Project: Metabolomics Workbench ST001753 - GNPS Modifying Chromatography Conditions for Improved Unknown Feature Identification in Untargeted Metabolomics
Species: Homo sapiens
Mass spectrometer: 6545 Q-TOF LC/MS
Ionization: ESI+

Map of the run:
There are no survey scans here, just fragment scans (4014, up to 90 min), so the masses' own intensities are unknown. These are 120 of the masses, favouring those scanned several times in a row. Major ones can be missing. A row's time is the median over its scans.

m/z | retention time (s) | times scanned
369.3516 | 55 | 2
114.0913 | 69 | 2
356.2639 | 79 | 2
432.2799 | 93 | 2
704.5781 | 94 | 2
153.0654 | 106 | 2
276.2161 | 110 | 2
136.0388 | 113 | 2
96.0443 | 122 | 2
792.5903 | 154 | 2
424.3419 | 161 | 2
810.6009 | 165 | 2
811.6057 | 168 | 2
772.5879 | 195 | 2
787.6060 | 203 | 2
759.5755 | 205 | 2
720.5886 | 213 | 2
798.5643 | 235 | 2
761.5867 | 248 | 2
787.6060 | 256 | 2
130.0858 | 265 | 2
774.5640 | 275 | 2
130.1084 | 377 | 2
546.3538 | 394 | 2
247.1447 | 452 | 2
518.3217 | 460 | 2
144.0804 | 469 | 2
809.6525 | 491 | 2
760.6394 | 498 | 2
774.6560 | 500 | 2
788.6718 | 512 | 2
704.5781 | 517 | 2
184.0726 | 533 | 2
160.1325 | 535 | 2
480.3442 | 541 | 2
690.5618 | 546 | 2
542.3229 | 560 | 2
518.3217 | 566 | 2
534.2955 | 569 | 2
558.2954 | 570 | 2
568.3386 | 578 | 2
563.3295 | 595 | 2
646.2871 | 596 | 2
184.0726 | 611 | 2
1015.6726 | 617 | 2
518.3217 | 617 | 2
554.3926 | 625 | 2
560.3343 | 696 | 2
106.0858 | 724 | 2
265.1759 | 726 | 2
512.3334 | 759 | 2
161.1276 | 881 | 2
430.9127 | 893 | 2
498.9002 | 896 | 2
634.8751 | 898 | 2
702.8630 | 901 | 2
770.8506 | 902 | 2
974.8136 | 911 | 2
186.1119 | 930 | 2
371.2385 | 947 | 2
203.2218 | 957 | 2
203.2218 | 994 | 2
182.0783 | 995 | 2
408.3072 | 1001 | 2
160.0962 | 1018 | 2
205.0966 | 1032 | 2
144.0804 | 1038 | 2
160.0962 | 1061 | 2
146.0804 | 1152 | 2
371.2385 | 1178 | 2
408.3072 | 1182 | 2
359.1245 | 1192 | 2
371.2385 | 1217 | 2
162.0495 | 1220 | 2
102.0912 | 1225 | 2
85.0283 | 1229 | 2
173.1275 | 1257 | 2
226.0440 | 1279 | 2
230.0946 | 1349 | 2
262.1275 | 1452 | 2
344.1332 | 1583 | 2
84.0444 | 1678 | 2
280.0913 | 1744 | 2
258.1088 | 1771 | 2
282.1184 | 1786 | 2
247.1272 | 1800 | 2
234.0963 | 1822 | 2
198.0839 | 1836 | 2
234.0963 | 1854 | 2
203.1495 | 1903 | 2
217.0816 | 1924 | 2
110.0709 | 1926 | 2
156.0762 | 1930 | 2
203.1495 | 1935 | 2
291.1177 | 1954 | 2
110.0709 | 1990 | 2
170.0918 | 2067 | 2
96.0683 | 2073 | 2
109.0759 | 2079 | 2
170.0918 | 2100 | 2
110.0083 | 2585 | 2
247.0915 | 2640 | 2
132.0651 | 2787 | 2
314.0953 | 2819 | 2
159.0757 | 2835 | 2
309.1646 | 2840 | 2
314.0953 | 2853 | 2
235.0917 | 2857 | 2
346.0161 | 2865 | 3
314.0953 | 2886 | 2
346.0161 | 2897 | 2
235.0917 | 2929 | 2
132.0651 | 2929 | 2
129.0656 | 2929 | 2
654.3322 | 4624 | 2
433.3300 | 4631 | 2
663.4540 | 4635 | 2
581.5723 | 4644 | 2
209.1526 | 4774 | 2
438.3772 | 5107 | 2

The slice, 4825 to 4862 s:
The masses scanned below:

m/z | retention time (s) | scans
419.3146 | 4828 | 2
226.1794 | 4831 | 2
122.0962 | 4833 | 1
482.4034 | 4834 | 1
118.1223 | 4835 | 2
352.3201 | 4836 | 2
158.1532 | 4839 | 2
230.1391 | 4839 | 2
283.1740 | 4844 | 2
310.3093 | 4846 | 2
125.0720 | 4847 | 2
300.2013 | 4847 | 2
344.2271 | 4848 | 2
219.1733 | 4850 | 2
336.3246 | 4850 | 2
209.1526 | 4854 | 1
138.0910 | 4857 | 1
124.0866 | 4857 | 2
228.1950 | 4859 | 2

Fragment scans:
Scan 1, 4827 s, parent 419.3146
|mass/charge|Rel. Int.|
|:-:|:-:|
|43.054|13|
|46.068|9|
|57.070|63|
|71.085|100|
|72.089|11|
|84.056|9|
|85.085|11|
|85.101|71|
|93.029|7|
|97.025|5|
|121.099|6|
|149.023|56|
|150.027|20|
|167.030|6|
Ranked ion formulas (unconfirmed): C26H43O4+ 0.63. Assuming C26H43O4+: assigned product ions: 149.023 C8H5O3+, 85.101 C6H13+, 71.085 C5H11+, 57.070 C4H9+, 43.054 C3H7+. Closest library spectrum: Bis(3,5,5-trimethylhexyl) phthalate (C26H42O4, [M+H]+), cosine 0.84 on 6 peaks; too weak to name it.

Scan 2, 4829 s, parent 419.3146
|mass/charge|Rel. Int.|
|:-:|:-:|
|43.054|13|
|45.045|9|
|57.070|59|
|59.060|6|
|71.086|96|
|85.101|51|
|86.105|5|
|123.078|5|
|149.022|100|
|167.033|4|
Neutral formula C26H42O4 ([M+H]+); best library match Bis(3,5,5-trimethylhexyl) phthalate, SMILES CC(CCOC(=O)c1ccccc1C(=O)OCCC(C)CC(C)(C)C)CC(C)(C)C. Ambiguous: Maxacalcitol (C=C1C(=CC=C2CCCC3(C)C2CCC3C(C)OCCC(C)(C)O)CC(O)CC1O) fits too.
Peaks: m/z 85.101 C6H13+ | m/z 71.086 C5H11+ | m/z 57.070 C4H9+ | m/z 43.054 C3H7+

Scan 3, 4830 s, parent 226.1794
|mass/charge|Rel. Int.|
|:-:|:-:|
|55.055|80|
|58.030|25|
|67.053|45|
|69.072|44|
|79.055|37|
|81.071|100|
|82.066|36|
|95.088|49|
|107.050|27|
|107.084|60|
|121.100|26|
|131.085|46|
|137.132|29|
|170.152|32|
Ion formula C13H24NO2+; adduct and structure open.

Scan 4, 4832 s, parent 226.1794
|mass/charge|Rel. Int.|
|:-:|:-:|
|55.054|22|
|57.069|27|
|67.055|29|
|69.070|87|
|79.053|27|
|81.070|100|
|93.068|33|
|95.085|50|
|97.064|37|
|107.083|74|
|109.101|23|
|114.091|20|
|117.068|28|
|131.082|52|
Ion formula C13H24NO2+; adduct and structure open.
Peaks: m/z 114.091 C6H12NO+ loss of C7H12O | m/z 109.101 C8H13+ loss of C5H11NO2 | m/z 97.064 C6H9O+ loss of C7H15NO | m/z 95.085 C7H11+ loss of C6H13NO2 | m/z 81.070 C6H9+ loss of C7H15NO2 | m/z 79.053 C6H7+ loss of C7H17NO2 | m/z 69.070 C5H9+ loss of C8H15NO2 | m/z 67.055 C5H7+ loss of C8H17NO2 | m/z 57.069 C4H9+ loss of C9H15NO2 | m/z 55.054 C4H7+ loss of C9H17NO2

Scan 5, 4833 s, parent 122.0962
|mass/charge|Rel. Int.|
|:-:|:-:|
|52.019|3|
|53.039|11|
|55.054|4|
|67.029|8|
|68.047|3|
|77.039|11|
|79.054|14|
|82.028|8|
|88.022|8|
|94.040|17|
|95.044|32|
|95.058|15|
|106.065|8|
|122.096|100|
Ion C8H12N+, likely [M+H]+ of C8H11N; structure open.

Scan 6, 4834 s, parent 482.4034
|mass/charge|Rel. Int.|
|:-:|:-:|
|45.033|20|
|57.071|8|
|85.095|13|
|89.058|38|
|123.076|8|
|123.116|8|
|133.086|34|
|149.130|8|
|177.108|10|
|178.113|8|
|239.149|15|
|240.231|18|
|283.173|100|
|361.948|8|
Tentative composition C25H56NO7+. The call may need more than this one scan.
Chance of each structure for C25H52O7 [M+NH4]+: CCCCCCCCCCCCCOCCOCCOCCOCCOCCOCCO: 16% | CCCCCCCCCCCC(C)OCCOCCOCCOCCOCCOCCO (in silico): 6% | other: 78%
Peaks: m/z 283.173 C12H27O7+ loss of C13H29N | m/z 240.231 C15H30NO+ | m/z 239.149 C10H23O6+ | m/z 123.116 C9H15+ | m/z 57.071 C4H9+ | m/z 45.033 C2H5O+

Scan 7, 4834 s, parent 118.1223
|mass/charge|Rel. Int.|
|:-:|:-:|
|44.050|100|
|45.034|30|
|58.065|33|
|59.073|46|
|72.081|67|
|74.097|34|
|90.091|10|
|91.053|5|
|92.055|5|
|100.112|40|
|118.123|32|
Neutral formula C6H15NO ([M+H]+); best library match N,N-Diethylethanolamine, SMILES CCN(CC)CCO. Compound class: Organic nitrogen compounds / Organonitrogen compounds.
Peaks: m/z 118.123 C6H16NO+ (precursor) | m/z 100.112 C6H14N+ loss of H2O | m/z 74.097 C4H12N+ loss of C2H4O | m/z 72.081 C4H10N+ loss of C2H6O | m/z 58.065 C3H8N+ loss of C3H8O | m/z 45.034 C2H5O+ loss of C4H11N | m/z 44.050 C2H6N+ loss of C4H10O

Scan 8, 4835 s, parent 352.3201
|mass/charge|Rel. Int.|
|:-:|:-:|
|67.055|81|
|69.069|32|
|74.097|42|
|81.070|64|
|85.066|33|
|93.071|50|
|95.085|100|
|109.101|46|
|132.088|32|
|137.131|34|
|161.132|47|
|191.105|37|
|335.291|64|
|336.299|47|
Tentative composition C22H42NO2+.

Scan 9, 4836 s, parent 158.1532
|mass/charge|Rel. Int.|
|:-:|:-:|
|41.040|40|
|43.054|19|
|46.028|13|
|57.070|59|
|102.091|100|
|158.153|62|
Ion C9H20NO+, likely [M+H]+ of C9H19NO; structure open. Likely class: Carboxylic acids and derivatives.
Peaks: m/z 158.153 C9H20NO+ (precursor) | m/z 102.091 C5H12NO+ loss of C4H8 | m/z 57.070 C4H9+ loss of C5H11NO | m/z 46.028 CH4NO+ loss of C8H16 | m/z 43.054 C3H7+ loss of C6H13NO

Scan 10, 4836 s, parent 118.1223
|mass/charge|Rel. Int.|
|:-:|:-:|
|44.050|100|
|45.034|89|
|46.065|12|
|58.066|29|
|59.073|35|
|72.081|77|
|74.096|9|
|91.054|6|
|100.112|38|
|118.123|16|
Likely N,N-Diethylethanolamine, CCN(CC)CCO (C6H15NO, [M+H]+). Likely class: Organonitrogen compounds.
Chance of each structure for C6H15NO [M+H]+: N,N-Diethylethanolamine, CCN(CC)CCO: 78% | other: 22%
Peaks: m/z 118.123 C6H16NO+ (precursor) | m/z 100.112 C6H14N+ loss of H2O | m/z 74.096 C4H12N+ loss of C2H4O | m/z 72.081 C4H10N+ loss of C2H6O | m/z 58.066 C3H8N+ loss of C3H8O | m/z 46.065 C2H8N+ loss of C4H8O

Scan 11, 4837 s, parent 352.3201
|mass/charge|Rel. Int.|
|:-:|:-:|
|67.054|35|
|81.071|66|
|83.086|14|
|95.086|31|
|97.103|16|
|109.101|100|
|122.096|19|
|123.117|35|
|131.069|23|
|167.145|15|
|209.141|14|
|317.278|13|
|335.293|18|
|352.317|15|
Ion formula C22H42NO2+; adduct and structure open.
Peaks: m/z 352.317 C22H42NO2+ (precursor) | m/z 335.293 C22H39O2+ loss of NH3 | m/z 123.117 C9H15+ | m/z 122.096 C8H12N+ | m/z 109.101 C8H13+ | m/z 95.086 C7H11+ | m/z 83.086 C6H11+ | m/z 67.054 C5H7+

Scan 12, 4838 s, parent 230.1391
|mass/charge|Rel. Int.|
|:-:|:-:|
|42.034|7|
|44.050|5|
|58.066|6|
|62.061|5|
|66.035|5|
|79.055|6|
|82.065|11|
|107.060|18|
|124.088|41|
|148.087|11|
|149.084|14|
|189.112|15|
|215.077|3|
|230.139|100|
Tentative composition C12H16N5+.
Peaks: m/z 230.139 C12H16N5+ (precursor) | m/z 148.087 C8H10N3+ loss of C4H6N2 | m/z 124.088 C6H10N3+ loss of C6H6N2 | m/z 107.060 C6H7N2+ loss of C6H9N3 | m/z 82.065 C5H8N+ loss of C7H8N4 | m/z 79.055 C6H7+ loss of C6H9N5 | m/z 58.066 C3H8N+ loss of C9H8N4 | m/z 44.050 C2H6N+ loss of C10H10N4 | m/z 42.034 C2H4N+ loss of C10H12N4

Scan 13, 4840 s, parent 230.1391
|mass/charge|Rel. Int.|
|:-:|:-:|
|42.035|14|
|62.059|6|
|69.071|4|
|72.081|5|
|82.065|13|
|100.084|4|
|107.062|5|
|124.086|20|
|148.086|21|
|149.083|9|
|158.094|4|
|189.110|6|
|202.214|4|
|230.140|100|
Ion formula C12H16N5+; adduct and structure open. Likely class: Diazines.
Peaks: m/z 230.140 C12H16N5+ (precursor) | m/z 148.086 C8H10N3+ loss of C4H6N2 | m/z 124.086 C6H10N3+ loss of C6H6N2 | m/z 82.065 C5H8N+ loss of C7H8N4 | m/z 72.081 C4H10N+ loss of C8H6N4 | m/z 69.071 C5H9+ loss of C7H7N5 | m/z 42.035 C2H4N+ loss of C10H12N4

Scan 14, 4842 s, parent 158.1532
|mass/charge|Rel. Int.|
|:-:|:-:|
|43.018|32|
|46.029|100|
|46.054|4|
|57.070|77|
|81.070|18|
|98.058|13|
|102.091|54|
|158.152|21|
Ion C9H20NO+, likely [M+H]+ of C9H19NO; structure open.
Peaks: m/z 102.091 C5H12NO+ loss of C4H8 | m/z 81.070 C6H9+ | m/z 57.070 C4H9+ loss of C5H11NO | m/z 46.029 CH4NO+ loss of C8H16 | m/z 43.018 C2H3O+ loss of C7H17N

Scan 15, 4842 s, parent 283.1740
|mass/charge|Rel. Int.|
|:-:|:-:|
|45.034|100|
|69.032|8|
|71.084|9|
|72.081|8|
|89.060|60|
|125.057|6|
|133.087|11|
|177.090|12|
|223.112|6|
[M+H]+ of C12H26O7: Hexaethylene glycol, OCCOCCOCCOCCOCCOCCO. Likely class: Organooxygen compounds.
Chance of each structure for C12H26O7 [M+H]+: Hexaethylene glycol, OCCOCCOCCOCCOCCOCCO: 94% | other: 6%
Peaks: m/z 133.087 C6H13O3+ loss of C6H14O4 | m/z 89.060 C4H9O2+ loss of C8H18O5 | m/z 69.032 C4H5O+ | m/z 45.034 C2H5O+

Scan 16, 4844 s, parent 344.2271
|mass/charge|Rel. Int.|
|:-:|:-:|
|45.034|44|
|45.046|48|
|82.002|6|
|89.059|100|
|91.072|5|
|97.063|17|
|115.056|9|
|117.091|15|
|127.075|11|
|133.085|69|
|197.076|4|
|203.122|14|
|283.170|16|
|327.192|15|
Small ions: 89.059 C4H9O2+, 45.034 C2H5O+.

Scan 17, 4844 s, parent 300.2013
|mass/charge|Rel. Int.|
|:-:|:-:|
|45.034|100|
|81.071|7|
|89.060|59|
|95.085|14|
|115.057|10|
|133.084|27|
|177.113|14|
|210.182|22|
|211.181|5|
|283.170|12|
Likely Hexaethylene glycol, OCCOCCOCCOCCOCCOCCO (C12H26O7, [M+NH4]+).
Chance of each structure for C12H26O7 [M+NH4]+: Hexaethylene glycol, OCCOCCOCCOCCOCCOCCO: 88% | other: 12%
Peaks: m/z 95.085 C7H11+ | m/z 89.060 C4H9O2+ | m/z 45.034 C2H5O+

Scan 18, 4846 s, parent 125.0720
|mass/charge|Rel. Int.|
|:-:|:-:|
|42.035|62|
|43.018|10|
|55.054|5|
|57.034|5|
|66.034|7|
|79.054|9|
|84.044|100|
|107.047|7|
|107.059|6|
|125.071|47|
Ion formula C6H9N2O+; adduct and structure open.
Peaks: m/z 125.071 C6H9N2O+ (precursor) | m/z 107.059 C6H7N2+ loss of H2O | m/z 84.044 C4H6NO+ loss of C2H3N | m/z 66.034 C4H4N+ loss of C2H5NO | m/z 57.034 C3H5O+ loss of C3H4N2 | m/z 55.054 C4H7+ loss of C2H2N2O | m/z 43.018 C2H3O+ loss of C4H6N2 | m/z 42.035 C2H4N+ loss of C4H5NO

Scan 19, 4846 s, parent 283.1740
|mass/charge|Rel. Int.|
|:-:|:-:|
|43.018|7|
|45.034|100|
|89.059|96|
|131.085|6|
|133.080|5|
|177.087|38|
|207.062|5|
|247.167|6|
[M+H]+ of C12H26O7: Hexaethylene glycol, OCCOCCOCCOCCOCCOCCO. Likely class: Organooxygen compounds.
Chance of each structure for C12H26O7 [M+H]+: Hexaethylene glycol, OCCOCCOCCOCCOCCOCCO: 95% | other: 5%
Peaks: m/z 131.085 C10H11+ | m/z 89.059 C4H9O2+ loss of C8H18O5 | m/z 45.034 C2H5O+ | m/z 43.018 C2H3O+

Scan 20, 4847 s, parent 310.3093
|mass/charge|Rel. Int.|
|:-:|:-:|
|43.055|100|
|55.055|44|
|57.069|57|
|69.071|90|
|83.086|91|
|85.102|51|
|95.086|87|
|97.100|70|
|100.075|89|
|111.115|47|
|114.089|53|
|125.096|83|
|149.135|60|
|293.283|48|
Tentatively the lipid FA 20:1 amide (C20H39NO, [M+H]+).
Peaks: m/z 293.283 C20H37O+ loss of NH3 | m/z 125.096 C8H13O+ loss of C12H27N | m/z 100.075 C5H10NO+ | m/z 97.100 C7H13+ | m/z 95.086 C7H11+ | m/z 85.102 C6H13+ | m/z 83.086 C6H11+ | m/z 57.069 C4H9+ | m/z 55.055 C4H7+ | m/z 43.055 C3H7+

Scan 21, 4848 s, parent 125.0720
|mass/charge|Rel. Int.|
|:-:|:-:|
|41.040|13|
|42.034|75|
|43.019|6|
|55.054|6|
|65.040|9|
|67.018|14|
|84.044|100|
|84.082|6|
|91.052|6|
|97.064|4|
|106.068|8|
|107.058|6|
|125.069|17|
Ion formula C6H9N2O+; adduct and structure open.
Peaks: m/z 84.044 C4H6NO+ loss of C2H3N | m/z 67.018 C4H3O+ loss of C2H6N2 | m/z 55.054 C4H7+ loss of C2H2N2O | m/z 42.034 C2H4N+ loss of C4H5NO

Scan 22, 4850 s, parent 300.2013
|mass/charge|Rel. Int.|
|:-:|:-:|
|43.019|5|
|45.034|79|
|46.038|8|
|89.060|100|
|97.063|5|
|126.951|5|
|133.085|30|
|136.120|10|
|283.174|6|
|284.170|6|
Likely Hexaethylene glycol, OCCOCCOCCOCCOCCOCCO (C12H26O7, [M+NH4]+).
Chance of each structure for C12H26O7 [M+NH4]+: Hexaethylene glycol, OCCOCCOCCOCCOCCOCCO: 89% | other: 11%
Peaks: m/z 284.170 C11H26NO7+ loss of CH4 | m/z 283.174 C12H27O7+ loss of NH3 | m/z 133.085 C6H13O3+ | m/z 89.060 C4H9O2+ | m/z 45.034 C2H5O+

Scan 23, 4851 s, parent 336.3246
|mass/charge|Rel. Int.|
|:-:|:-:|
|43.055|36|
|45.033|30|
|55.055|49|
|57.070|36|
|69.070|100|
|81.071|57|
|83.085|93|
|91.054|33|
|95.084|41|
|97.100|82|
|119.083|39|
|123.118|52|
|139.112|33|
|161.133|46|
Tentatively the lipid FA 22:2 amide (C22H41NO, [M+H]+).
Peaks: m/z 161.133 C12H17+ | m/z 139.112 C9H15O+ loss of C13H27N | m/z 97.100 C7H13+ | m/z 95.084 C7H11+ | m/z 91.054 C7H7+ | m/z 83.085 C6H11+ | m/z 69.070 C5H9+ | m/z 57.070 C4H9+ | m/z 55.055 C4H7+ | m/z 45.033 C2H5O+

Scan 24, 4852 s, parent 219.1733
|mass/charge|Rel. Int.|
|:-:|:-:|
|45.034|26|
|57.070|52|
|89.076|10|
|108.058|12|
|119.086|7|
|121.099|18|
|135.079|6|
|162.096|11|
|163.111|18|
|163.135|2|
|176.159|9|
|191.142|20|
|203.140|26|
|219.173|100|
Tentative composition C15H23O+.
Peaks: m/z 219.173 C15H23O+ (precursor) | m/z 191.142 C13H19O+ loss of C2H4 | m/z 163.111 C11H15O+ loss of C4H8 | m/z 119.086 C9H11+ loss of C6H12O | m/z 57.070 C4H9+ loss of C11H14O | m/z 45.034 C2H5O+ loss of C13H18

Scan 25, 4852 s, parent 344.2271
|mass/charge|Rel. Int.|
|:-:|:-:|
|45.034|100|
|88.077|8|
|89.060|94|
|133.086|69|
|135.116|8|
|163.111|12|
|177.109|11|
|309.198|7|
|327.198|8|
Tentative composition C14H34NO8+. The call may need more than this one scan.
Peaks: m/z 163.111 C11H15O+ | m/z 135.116 C10H15+ | m/z 133.086 C6H13O3+ | m/z 89.060 C4H9O2+

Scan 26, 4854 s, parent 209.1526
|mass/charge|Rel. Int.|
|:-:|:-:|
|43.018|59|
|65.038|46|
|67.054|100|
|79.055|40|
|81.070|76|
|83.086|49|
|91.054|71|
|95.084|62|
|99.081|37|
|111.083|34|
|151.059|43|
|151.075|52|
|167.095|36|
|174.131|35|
Ion formula C13H21O2+; adduct and structure open.
Chance of each structure for C13H20O2 [M+H]+: Isobornyl acrylate, C=CC(=O)OC1CC2CCC1(C)C2(C)C: 14% | other: 86%
Peaks: m/z 151.075 C9H11O2+ loss of C4H10 | m/z 91.054 C7H7+ loss of C6H14O2 | m/z 83.086 C6H11+ loss of C7H10O2 | m/z 81.070 C6H9+ loss of C7H12O2 | m/z 79.055 C6H7+ loss of C7H14O2 | m/z 67.054 C5H7+ loss of C8H14O2 | m/z 65.038 C5H5+ loss of C8H16O2 | m/z 43.018 C2H3O+ loss of C11H18O

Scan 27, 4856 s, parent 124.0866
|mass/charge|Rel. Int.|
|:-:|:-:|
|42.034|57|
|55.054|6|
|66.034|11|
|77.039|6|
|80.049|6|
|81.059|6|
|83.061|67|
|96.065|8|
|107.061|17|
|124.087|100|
Ion formula C6H10N3+; adduct and structure open.
Peaks: m/z 124.087 C6H10N3+ (precursor) | m/z 107.061 C6H7N2+ loss of NH3 | m/z 83.061 C4H7N2+ loss of C2H3N | m/z 80.049 C5H6N+ loss of CH4N2 | m/z 66.034 C4H4N+ loss of C2H6N2 | m/z 55.054 C4H7+ loss of C2H3N3 | m/z 42.034 C2H4N+ loss of C4H6N2

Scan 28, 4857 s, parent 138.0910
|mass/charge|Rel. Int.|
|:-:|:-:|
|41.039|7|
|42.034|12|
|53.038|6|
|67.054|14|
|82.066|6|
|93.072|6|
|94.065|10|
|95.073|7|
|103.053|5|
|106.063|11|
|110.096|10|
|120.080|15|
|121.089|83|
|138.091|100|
Ion C8H12NO+, likely [M+H]+ of C8H11NO; structure open.
Chance of each structure: 1-hydroxy-2,3,6-trimethylpyridin-1-ium, Cc1ccc(C)[n+](O)c1C as [M]+: 13% | 1-hydroxy-3,4,5-trimethylpyridin-1-ium, Cc1c[n+](O)cc(C)c1C as [M]+: 8% | 1-hydroxy-2,3,4-trimethylpyridin-1-ium, Cc1cc[n+](O)c(C)c1C as [M]+: 5% | 2,4,5-trimethyl-1-oxidopyridin-1-ium, Cc1cc(C)[n+]([O-])cc1C as [M+H]+: 4% | 2,4,6-Trimethylpyridine 1-oxide, Cc1cc(C)[n+]([O-])c(C)c1 as [M+H]+: 3% | other: 67%
Peaks: m/z 138.091 C8H12NO+ (precursor) | m/z 121.089 C8H11N+• | m/z 120.080 C8H10N+ loss of H2O | m/z 110.096 C7H12N+ loss of CO | m/z 94.065 C6H8N+ loss of C2H4O | m/z 82.066 C5H8N+ loss of C3H4O | m/z 67.054 C5H7+ loss of C3H5NO | m/z 53.038 C4H5+ loss of C4H7NO | m/z 42.034 C2H4N+ loss of C6H8O | m/z 41.039 C3H5+ loss of C5H7NO

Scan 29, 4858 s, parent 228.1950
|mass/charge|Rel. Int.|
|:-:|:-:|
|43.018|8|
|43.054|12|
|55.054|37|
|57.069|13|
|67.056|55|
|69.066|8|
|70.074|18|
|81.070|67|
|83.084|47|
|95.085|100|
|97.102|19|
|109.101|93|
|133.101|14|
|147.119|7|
Ion formula C13H26NO2+; adduct and structure open.
Peaks: m/z 133.101 C10H13+ | m/z 109.101 C8H13+ loss of C5H13NO2 | m/z 97.102 C7H13+ loss of C6H13NO2 | m/z 95.085 C7H11+ loss of C6H15NO2 | m/z 81.070 C6H9+ loss of C7H17NO2 | m/z 57.069 C4H9+ loss of C9H17NO2 | m/z 55.054 C4H7+ loss of C9H19NO2 | m/z 43.054 C3H7+ loss of C10H19NO2 | m/z 43.018 C2H3O+ loss of C11H23NO

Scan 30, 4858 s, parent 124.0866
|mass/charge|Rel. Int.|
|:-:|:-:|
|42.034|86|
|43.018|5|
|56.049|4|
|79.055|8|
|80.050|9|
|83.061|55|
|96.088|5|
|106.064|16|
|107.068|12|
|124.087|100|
Ion formula C6H10N3+; adduct and structure open.
Peaks: m/z 124.087 C6H10N3+ (precursor) | m/z 83.061 C4H7N2+ loss of C2H3N | m/z 80.050 C5H6N+ loss of CH4N2 | m/z 56.049 C3H6N+ loss of C3H4N2 | m/z 42.034 C2H4N+ loss of C4H6N2

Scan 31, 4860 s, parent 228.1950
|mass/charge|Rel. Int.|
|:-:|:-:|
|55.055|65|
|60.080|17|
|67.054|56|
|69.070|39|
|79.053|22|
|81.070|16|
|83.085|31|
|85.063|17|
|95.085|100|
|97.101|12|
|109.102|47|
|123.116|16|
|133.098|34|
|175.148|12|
Ion C13H26NO2+, likely [M+H]+ of C13H25NO2; structure open. Likely class: Fatty Acyls.
Peaks: m/z 175.148 C13H19+ loss of 2 H2O + NH3 | m/z 123.116 C9H15+ loss of C4H11NO2 | m/z 109.102 C8H13+ loss of C5H13NO2 | m/z 97.101 C7H13+ loss of C6H13NO2 | m/z 95.085 C7H11+ loss of C6H15NO2 | m/z 83.085 C6H11+ loss of C7H15NO2 | m/z 81.070 C6H9+ loss of C7H17NO2 | m/z 79.053 C6H7+ | m/z 69.070 C5H9+ loss of C8H17NO2 | m/z 67.054 C5H7+ loss of C8H19NO2 | m/z 60.080 C3H10N+ loss of C10H16O2 | m/z 55.055 C4H7+ loss of C9H19NO2

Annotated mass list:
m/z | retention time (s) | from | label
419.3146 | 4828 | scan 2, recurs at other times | putatively Bis(3,5,5-trimethylhexyl) phthalate or an isomer, C26H42O4 [M+H]+, usually a lab contaminant (perhaps background, or a peak's tail)
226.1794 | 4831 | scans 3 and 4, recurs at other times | probably C13H24NO2+ (perhaps background, or a peak's tail)
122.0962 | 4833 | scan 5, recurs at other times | probably C8H11N [M+H]+ (perhaps background, or a peak's tail)
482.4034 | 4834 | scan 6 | tentatively C25H56NO7+
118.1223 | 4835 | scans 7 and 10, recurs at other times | putatively N,N-Diethylethanolamine, C6H15NO [M+H]+, usually a lab contaminant (perhaps background, or a peak's tail)
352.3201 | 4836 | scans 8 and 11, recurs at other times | tentatively C22H42NO2+ (perhaps background, or a peak's tail)
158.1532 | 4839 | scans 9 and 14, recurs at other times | probably C9H19NO [M+H]+ (perhaps background, or a peak's tail)
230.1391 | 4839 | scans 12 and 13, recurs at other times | tentatively C12H16N5+ (perhaps background, or a peak's tail)
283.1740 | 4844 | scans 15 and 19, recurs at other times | Hexaethylene glycol, C12H26O7 [M+H]+, usually a lab contaminant (perhaps background, or a peak's tail)
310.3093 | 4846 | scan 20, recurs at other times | tentatively FA 20:1 amide, C20H39NO [M+H]+ (perhaps background, or a peak's tail)
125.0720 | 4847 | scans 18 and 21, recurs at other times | C6H9N2O+ (perhaps background, or a peak's tail)
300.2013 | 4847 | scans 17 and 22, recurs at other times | likely Hexaethylene glycol, C12H26O7 [M+NH4]+, usually a lab contaminant (perhaps background, or a peak's tail)
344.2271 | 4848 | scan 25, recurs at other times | tentatively C14H34NO8+ (perhaps background, or a peak's tail)
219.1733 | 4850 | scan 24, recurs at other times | tentatively C15H23O+ (perhaps background, or a peak's tail)
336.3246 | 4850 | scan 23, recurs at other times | tentatively FA 22:2 amide, C22H41NO [M+H]+, usually a lab contaminant (perhaps background, or a peak's tail)
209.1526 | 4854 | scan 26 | C13H21O2+
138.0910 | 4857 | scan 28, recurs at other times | probably C8H11NO [M+H]+ (perhaps background, or a peak's tail)
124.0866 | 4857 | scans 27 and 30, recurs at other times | C6H10N3+ (perhaps background, or a peak's tail)
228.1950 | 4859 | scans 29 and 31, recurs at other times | probably C13H25NO2 [M+H]+ (perhaps background, or a peak's tail)